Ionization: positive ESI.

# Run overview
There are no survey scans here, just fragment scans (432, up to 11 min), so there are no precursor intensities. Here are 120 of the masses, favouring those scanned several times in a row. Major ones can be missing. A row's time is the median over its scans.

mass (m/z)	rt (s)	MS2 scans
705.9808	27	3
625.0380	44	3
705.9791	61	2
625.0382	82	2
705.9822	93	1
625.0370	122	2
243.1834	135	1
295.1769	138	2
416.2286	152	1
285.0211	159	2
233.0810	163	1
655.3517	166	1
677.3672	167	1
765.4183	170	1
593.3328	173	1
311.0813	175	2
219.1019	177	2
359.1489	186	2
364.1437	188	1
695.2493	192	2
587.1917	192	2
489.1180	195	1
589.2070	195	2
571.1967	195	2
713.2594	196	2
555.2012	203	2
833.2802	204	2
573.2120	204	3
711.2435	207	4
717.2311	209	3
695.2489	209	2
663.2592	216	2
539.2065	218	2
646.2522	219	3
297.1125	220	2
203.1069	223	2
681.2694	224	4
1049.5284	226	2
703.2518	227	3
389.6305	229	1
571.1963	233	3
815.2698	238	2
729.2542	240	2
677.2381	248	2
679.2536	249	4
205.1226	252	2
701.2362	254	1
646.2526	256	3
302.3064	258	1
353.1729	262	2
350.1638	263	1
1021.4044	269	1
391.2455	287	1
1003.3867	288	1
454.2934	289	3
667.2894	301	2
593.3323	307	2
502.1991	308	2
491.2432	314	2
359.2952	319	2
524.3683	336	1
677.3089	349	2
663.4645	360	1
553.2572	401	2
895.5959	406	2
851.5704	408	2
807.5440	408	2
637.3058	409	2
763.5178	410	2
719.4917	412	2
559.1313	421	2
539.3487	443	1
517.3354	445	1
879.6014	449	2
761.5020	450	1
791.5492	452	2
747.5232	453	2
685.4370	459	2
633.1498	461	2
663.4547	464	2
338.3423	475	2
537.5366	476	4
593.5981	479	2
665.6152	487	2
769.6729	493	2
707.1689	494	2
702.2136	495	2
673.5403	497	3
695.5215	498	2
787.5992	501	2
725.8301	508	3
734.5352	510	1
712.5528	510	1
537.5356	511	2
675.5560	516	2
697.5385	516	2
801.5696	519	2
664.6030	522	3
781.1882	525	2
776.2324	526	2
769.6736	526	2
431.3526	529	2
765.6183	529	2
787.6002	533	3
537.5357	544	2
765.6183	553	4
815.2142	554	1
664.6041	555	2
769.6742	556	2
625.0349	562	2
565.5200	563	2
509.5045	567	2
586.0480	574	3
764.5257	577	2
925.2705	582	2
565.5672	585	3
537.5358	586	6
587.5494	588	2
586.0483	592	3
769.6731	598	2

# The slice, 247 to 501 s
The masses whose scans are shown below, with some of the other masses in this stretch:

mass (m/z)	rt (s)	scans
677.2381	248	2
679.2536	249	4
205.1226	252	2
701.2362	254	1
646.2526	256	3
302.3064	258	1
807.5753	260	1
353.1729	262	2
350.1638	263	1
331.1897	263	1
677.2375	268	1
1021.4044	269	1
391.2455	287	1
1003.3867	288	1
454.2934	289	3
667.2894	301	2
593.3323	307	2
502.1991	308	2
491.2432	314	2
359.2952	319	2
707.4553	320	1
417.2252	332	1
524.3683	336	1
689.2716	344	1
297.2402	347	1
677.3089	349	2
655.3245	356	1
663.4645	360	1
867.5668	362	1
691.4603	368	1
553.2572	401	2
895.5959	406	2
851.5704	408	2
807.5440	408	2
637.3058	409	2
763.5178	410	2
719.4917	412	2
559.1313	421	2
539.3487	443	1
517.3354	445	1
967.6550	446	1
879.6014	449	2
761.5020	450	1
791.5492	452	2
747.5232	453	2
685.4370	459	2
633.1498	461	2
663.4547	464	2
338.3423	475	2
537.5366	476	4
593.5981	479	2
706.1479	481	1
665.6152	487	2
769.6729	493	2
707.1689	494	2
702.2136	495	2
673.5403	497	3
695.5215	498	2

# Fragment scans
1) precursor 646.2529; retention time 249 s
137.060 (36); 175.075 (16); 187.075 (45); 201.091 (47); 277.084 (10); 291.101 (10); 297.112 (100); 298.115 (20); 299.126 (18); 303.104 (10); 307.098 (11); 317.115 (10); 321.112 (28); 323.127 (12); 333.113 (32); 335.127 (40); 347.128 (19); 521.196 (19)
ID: By mass alone: 137.060 C8H9O2+. Ranked ion formulas (unconfirmed): C36H37N3NaO7+, score 0.10.

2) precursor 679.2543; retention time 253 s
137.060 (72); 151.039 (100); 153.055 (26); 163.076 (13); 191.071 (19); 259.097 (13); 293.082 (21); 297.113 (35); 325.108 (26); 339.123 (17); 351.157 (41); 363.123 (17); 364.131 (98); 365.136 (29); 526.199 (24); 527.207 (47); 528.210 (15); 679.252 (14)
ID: By mass alone: 153.055 C8H9O3+, 137.060 C8H9O2+. Ranked ion formulas (unconfirmed): C26H44N2NaO17+, score 0.11.

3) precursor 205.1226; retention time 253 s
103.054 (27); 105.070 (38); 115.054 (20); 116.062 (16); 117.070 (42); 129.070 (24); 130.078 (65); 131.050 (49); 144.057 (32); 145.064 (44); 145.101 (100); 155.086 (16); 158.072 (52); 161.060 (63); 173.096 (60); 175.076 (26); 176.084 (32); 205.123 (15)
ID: The ion is C13H17O2+.
Peaks:
- m/z 103.054 C8H7+
- m/z 105.070 C8H9+
- m/z 115.054 C9H7+
- m/z 116.062 C9H8+•
- m/z 117.070 C9H9+
- m/z 129.070 C10H9+
- m/z 130.078 C10H10+•
- m/z 131.050 C9H7O+
- m/z 144.057 C10H8O+•
- m/z 145.064 C10H9O+
- m/z 145.101 C11H13+
- m/z 155.086 C12H11+
- m/z 158.072 C11H10O+•
- m/z 161.060 C10H9O2+
- m/z 173.096 C12H13O+
- m/z 175.076 C11H11O2+
- m/z 176.084 C11H12O2+•
- m/z 205.123 precursor

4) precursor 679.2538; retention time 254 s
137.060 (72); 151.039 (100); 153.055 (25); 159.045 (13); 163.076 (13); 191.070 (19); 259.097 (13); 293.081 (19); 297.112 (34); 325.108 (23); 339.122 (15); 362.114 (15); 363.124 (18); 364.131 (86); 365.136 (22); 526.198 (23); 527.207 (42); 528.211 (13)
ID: By mass alone: 153.055 C8H9O3+, 137.060 C8H9O2+.

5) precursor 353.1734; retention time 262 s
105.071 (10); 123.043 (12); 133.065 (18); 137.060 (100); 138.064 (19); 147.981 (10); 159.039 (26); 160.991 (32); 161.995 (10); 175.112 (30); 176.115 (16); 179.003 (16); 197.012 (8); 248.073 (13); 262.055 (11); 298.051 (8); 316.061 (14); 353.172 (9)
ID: [M+Na]+ of C20H26O4; a weak lead is dihydroguaiaretic acid, COc1cc(CC(C)C(C)Cc2ccc(O)c(OC)c2)ccc1O or something close to it.

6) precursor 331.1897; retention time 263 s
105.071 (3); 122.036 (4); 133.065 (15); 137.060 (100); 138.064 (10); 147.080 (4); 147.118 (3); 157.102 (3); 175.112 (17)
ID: Comes out with scan 5, and the two masses fit one molecule, C20H26O4, as [M+Na]+ there and [M+H]+ here. Likely dihydroguaiaretic acid, COc1cc(CC(C)C(C)Cc2ccc(O)c(OC)c2)ccc1O (C20H26O4, [M+H]+). Class: Dibenzylbutane lignans.
Ranked candidates for C20H26O4 [M+H]+:
- dihydroguaiaretic acid, COc1cc(CC(C)C(C)Cc2ccc(O)c(OC)c2)ccc1O (73%)
- not listed (27%)
Peaks:
- m/z 133.065 C9H9O+
- m/z 137.060 C8H9O2+ (*Cc1ccc(O)c(OC)c1)
- m/z 175.112 C12H15O+

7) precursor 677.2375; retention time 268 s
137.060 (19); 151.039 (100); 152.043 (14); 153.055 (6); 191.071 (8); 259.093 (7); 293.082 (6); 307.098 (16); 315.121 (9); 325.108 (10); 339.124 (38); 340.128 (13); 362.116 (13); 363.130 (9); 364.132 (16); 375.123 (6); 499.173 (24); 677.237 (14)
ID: By mass alone: 153.055 C8H9O3+, 137.060 C8H9O2+.

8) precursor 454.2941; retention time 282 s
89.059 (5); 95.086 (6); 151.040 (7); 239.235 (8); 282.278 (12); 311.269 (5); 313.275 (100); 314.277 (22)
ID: Level 3: LPE 16:0 | C21H44NO7P | [M+H]+.
Peaks:
- m/z 89.059 C4H9O2+
- m/z 95.086 C7H11+
- m/z 151.040 C8H7O3+
- m/z 313.275 C19H37O3+

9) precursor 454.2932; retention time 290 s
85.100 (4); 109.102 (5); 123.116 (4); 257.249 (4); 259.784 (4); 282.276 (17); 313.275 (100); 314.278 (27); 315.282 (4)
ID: Level 3: LPE 16:0 | C21H44NO7P | [M+H]+.
Peaks:
- m/z 109.102 C8H13+
- m/z 313.275 C19H37O3+

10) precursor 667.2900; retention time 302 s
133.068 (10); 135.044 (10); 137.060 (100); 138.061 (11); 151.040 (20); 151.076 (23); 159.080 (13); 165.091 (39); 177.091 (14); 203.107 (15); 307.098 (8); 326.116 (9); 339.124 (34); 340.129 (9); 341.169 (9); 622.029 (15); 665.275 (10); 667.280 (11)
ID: By mass alone: 151.076 C9H11O2+, 137.060 C8H9O2+.

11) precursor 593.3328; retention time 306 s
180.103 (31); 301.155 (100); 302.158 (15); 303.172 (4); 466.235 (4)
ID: Ion C33H45N4O6+, likely [M+H]+ of C33H44N4O6; structure open. Class: Tetrapyrroles and derivatives.
Ranked candidates for C33H44N4O6 [M+H]+:
- Urobilinogen, CCC1=C(C)C(Cc2[nH]c(Cc3[nH]c(CC4NC(=O)C(C)=C4CC)c(C)c3CCC(=O)O)c(CCC(=O)O)c2C)NC1=O (45%)
- not listed (55%)
Peaks:
- m/z 180.103 C10H14NO2+
- m/z 301.155 C17H21N2O3+
- m/z 466.235 C26H32N3O5+

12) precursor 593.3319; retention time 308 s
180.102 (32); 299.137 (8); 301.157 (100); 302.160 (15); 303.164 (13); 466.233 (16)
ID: Ion C33H45N4O6+, likely [M+H]+ of C33H44N4O6; structure open.

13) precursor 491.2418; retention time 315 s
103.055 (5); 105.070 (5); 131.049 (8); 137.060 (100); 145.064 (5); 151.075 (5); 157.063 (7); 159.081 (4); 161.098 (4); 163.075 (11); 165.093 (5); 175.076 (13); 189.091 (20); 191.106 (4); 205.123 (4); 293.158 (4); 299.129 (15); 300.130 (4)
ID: Best ion formula, uncertain: C30H35O6+.
Peaks:
- m/z 103.055 C8H7+
- m/z 105.070 C8H9+
- m/z 131.049 C9H7O+
- m/z 137.060 C8H9O2+
- m/z 151.075 C9H11O2+
- m/z 159.081 C11H11O+
- m/z 163.075 C10H11O2+
- m/z 175.076 C11H11O2+
- m/z 189.091 C12H13O2+
- m/z 205.123 C13H17O2+

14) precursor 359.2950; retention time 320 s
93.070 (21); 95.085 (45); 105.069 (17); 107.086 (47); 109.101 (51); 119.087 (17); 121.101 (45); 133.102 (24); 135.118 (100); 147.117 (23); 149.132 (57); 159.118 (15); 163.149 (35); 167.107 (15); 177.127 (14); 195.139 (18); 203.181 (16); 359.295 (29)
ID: Tentatively Lithocholic acid, CC(CCC(=O)O)C1CCC2C3CCC4CC(O)CCC4(C)C3CCC12C (C24H40O3, [M+H-H2O]+). Class: Steroids and steroid derivatives.
Ranked candidates for C24H40O3 [M+H-H2O]+:
- Lithocholic acid, CC(CCC(=O)O)C1CCC2C3CCC4CC(O)CCC4(C)C3CCC12C (59%)
- CC(CCC(=O)O)C1CCC2C3CCC4CCCC(O)C4(C)C3CCC12C (4%)
- 7alpha-Hydroxy-5beta-cholan-24-oic Acid, CC(CCC(=O)O)C1CCC2C3C(O)CC4CCCCC4(C)C3CCC12C (3%)
- not listed (34%)
Peaks:
- m/z 93.070 C7H9+
- m/z 95.085 C7H11+
- m/z 105.069 C8H9+
- m/z 107.086 C8H11+
- m/z 109.101 C8H13+
- m/z 119.087 C9H11+
- m/z 121.101 C9H13+
- m/z 133.102 C10H13+
- m/z 135.118 C10H15+
- m/z 147.117 C11H15+
- m/z 149.132 C11H17+
- m/z 163.149 C12H19+
- m/z 167.107 C10H15O2+
- m/z 177.127 C12H17O+
- m/z 359.295 precursor

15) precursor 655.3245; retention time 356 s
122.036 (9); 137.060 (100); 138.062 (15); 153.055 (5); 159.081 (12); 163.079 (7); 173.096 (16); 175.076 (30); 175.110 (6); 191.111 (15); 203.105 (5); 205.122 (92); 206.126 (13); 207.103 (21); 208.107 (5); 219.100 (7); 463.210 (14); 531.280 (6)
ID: Best ion formula, uncertain: C40H47O8+.
Ranked candidates for C40H46O8 [M+H]+:
- CCCc1cc(OC)c2c(c1)C(C)C(c1cc(OC)c(O)c(-c3cc(C4Oc5c(OC)cc(CCC)cc5C4C)cc(OC)c3O)c1)O2 (18%)
- Argenteane, COc1cc(CC(C)C(C)Cc2ccc3c(c2)OCO3)cc(-c2cc(CC(C)C(C)Cc3ccc4c(c3)OCO4)cc(OC)c2O)c1O (6%)
- not listed (76%)
Peaks:
- m/z 137.060 C8H9O2+
- m/z 153.055 C8H9O3+
- m/z 159.081 C11H11O+
- m/z 173.096 C12H13O+
- m/z 175.076 C11H11O2+
- m/z 205.122 C13H17O2+
- m/z 207.103 C12H15O3+

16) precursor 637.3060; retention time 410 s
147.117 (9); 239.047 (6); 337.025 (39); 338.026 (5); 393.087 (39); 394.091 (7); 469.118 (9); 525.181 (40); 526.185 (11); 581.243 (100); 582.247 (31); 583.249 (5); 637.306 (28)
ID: Best ion formula, uncertain: C33H51O8P2+.
Ranked candidates for C33H50O8P2 [M+H]+:
- CC(C)(C)c1ccc(OP2(=O)OCC3(CO2)COP(=O)(Oc2ccc(C(C)(C)C)cc2C(C)(C)C)OC3)c(C(C)(C)C)c1 (47%)
- not listed (53%)
Peaks:
- m/z 147.117 C11H15+
- m/z 239.047 C11H12O4P+
- m/z 337.025 C11H15O8P2+
- m/z 393.087 C15H23O8P2+
- m/z 469.118 C21H27O8P2+
- m/z 525.181 C25H35O8P2+
- m/z 581.243 C29H43O8P2+
- m/z 637.306 precursor

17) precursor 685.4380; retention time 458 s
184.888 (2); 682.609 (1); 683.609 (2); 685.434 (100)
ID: Best ion formula, uncertain: C42H63NaO4P+. This ion alone may not settle the call.

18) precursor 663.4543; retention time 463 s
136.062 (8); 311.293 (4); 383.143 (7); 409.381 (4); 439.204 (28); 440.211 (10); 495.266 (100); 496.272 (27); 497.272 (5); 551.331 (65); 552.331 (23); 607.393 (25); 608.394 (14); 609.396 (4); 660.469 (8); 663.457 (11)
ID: [M+H]+, C42H63O4P, CC(C)(C)c1ccc(OP(=O)(Oc2ccc(C(C)(C)C)cc2C(C)(C)C)Oc2ccc(C(C)(C)C)cc2C(C)(C)C)c(C(C)(C)C)c1, Tris(2,4-di-tert-butylphenyl)phosphate [level 2]. Compound class: Organic acids and derivatives > Organic phosphoric acids and derivatives.
Peaks:
- m/z 439.204 C26H32O4P+
- m/z 440.211 C26H33O4P+•
- m/z 495.266 C30H40O4P+
- m/z 551.331 C34H48O4P+
- m/z 607.393 C38H56O4P+
- m/z 663.457 precursor

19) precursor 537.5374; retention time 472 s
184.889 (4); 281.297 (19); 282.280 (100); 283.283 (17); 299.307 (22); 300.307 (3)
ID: [M+H]+ of C34H68N2O2; a weak lead is N-[2-(hexadecanoylamino)ethyl]hexadecanamide, CCCCCCCCCCCCCCCC(=O)NCCNC(=O)CCCCCCCCCCCCCCC or something close to it. Class: Fatty Acyls.
Peaks:
- m/z 282.280 C18H36NO+

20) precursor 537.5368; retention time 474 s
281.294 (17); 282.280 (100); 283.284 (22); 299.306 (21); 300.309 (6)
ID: [M+H]+ of C34H68N2O2; a weak lead is N-[2-(hexadecanoylamino)ethyl]hexadecanamide, CCCCCCCCCCCCCCCC(=O)NCCNC(=O)CCCCCCCCCCCCCCC or something close to it. Class: Fatty Acyls.
Peaks:
- m/z 282.280 C18H36NO+
- m/z 299.306 C18H39N2O+

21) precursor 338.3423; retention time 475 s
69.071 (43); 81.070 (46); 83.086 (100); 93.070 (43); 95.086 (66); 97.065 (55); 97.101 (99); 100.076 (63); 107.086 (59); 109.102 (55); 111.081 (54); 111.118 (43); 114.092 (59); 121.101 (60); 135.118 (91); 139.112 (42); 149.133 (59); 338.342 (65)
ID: Ion C22H44NO+, likely [M+H]+ of C22H43NO; structure open. Class: Fatty Acyls.
Peaks:
- m/z 69.071 C5H9+
- m/z 81.070 C6H9+
- m/z 83.086 C6H11+
- m/z 93.070 C7H9+
- m/z 95.086 C7H11+
- m/z 97.065 C6H9O+
- m/z 97.101 C7H13+
- m/z 100.076 C5H10NO+
- m/z 107.086 C8H11+
- m/z 109.102 C8H13+
- m/z 111.081 C7H11O+
- m/z 111.118 C8H15+
- m/z 114.092 C6H12NO+
- m/z 121.101 C9H13+
- m/z 135.118 C10H15+
- m/z 139.112 C9H15O+
- m/z 149.133 C11H17+
- m/z 338.342 precursor

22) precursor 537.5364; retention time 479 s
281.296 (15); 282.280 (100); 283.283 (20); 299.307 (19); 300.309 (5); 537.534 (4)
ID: [M+H]+ of C34H68N2O2; a weak lead is N-[2-(hexadecanoylamino)ethyl]hexadecanamide, CCCCCCCCCCCCCCCC(=O)NCCNC(=O)CCCCCCCCCCCCCCC or something close to it. Class: Fatty Acyls.
Peaks:
- m/z 281.296 C18H37N2+
- m/z 282.280 C18H36NO+
- m/z 299.307 C18H39N2O+
- m/z 537.534 precursor

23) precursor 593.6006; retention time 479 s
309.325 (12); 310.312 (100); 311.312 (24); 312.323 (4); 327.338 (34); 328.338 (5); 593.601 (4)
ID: The ion is C38H77N2O2+.

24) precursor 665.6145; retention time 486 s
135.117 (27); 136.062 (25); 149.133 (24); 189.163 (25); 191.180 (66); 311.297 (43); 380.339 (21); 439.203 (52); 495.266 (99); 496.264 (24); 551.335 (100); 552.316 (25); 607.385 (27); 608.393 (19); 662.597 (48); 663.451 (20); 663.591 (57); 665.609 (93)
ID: By mass alone: 149.133 C11H17+, 136.062 C5H6N5+, 135.117 C10H15+. Commonly read as 136.062 (protonated adenine), though other structures fit.

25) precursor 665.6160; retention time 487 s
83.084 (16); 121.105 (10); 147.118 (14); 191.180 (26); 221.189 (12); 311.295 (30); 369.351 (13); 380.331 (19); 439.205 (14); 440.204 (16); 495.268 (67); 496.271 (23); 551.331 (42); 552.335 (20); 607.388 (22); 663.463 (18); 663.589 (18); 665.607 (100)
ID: By mass alone: 147.118 C11H15+.

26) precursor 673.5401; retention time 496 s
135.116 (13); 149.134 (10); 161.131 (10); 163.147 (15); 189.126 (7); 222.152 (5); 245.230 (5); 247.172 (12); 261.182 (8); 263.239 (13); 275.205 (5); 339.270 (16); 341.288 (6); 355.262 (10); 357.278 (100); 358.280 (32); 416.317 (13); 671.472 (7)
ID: The ion is C42H73O6+. This scan alone may not settle the call.

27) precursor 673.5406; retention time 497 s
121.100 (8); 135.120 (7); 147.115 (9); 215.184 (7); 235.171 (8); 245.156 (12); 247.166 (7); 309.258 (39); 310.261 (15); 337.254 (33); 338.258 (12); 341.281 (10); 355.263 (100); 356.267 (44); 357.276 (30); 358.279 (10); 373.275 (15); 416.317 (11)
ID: Best ion formula, uncertain: C42H73O6+. This scan alone may not settle the call.

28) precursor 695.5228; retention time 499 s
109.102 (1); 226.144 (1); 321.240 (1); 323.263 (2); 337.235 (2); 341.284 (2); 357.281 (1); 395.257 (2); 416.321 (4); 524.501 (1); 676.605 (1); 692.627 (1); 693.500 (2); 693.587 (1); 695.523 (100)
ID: Best ion formula, uncertain: C42H72NaO6+. This scan alone may not settle the call.

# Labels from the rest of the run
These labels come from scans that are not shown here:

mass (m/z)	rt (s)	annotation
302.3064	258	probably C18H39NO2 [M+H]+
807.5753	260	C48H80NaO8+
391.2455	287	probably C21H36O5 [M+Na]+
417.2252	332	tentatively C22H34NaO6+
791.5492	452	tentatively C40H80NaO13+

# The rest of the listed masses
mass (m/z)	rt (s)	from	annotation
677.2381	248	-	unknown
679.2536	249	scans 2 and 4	unknown
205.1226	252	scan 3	C13H17O2+
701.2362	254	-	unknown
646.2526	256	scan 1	unknown
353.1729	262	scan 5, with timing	probably [M+Na]+ of the molecule that gives 331.1897 (likely dihydroguaiaretic acid)
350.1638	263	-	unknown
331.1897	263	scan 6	likely dihydroguaiaretic acid, C20H26O4 [M+H]+
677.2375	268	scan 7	unknown
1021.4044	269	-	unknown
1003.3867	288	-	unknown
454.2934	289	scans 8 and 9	LPE 16:0, C21H44NO7P [M+H]+
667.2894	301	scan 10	unknown
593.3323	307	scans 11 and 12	probably C33H44N4O6 [M+H]+
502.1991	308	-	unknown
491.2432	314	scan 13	tentatively C30H35O6+
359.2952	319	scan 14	tentatively Lithocholic acid, C24H40O3 [M+H-H2O]+
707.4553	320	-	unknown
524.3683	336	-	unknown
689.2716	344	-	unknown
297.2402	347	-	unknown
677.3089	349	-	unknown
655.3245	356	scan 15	tentatively C40H47O8+
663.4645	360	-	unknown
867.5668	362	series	probably a PEG-type polymer or detergent, one of a series 44.026 Da apart in neutral mass
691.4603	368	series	probably a PEG-type polymer or detergent, one of a series 44.026 Da apart in neutral mass
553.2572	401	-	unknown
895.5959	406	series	probably a PEG-type polymer or detergent, one of a series 44.026 Da apart in neutral mass
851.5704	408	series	probably a PEG-type polymer or detergent, one of a series 44.026 Da apart in neutral mass
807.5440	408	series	probably a PEG-type polymer or detergent, one of a series 44.026 Da apart in neutral mass
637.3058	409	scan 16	tentatively C33H51O8P2+
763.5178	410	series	probably a PEG-type polymer or detergent, one of a series 44.026 Da apart in neutral mass
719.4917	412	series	probably a PEG-type polymer or detergent, one of a series 44.026 Da apart in neutral mass
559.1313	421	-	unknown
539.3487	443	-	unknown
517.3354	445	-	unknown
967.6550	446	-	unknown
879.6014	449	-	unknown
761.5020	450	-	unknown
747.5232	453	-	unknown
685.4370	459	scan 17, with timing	probably [M+Na]+ of the molecule that gives 663.4547 (putatively Tris(2,4-di-tert-butylphenyl)phosphate), usually a lab contaminant
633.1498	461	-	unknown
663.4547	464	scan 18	putatively Tris(2,4-di-tert-butylphenyl)phosphate, C42H63O4P [M+H]+, usually a lab contaminant
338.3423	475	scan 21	probably C22H43NO [M+H]+
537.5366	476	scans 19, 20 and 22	tentatively N-[2-(hexadecanoylamino)ethyl]hexadecanamide or an isomer, C34H68N2O2 [M+H]+, usually a lab contaminant
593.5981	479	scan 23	probably C38H77N2O2+
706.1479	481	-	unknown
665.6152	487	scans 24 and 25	unknown
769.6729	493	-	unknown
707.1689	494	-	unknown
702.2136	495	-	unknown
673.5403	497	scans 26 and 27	probably C42H73O6+
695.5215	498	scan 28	tentatively C42H72NaO6+

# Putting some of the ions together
- At 263 s, 2 masses probably come from one molecule, likely dihydroguaiaretic acid (C20H26O4): 331.1897 [M+H]+ and 353.1729 [M+Na]+.
- At 464 s, 2 masses probably come from one molecule, putatively Tris(2,4-di-tert-butylphenyl)phosphate (C42H63O4P), usually a lab contaminant: 663.4547 [M+H]+ and 685.4370 [M+Na]+.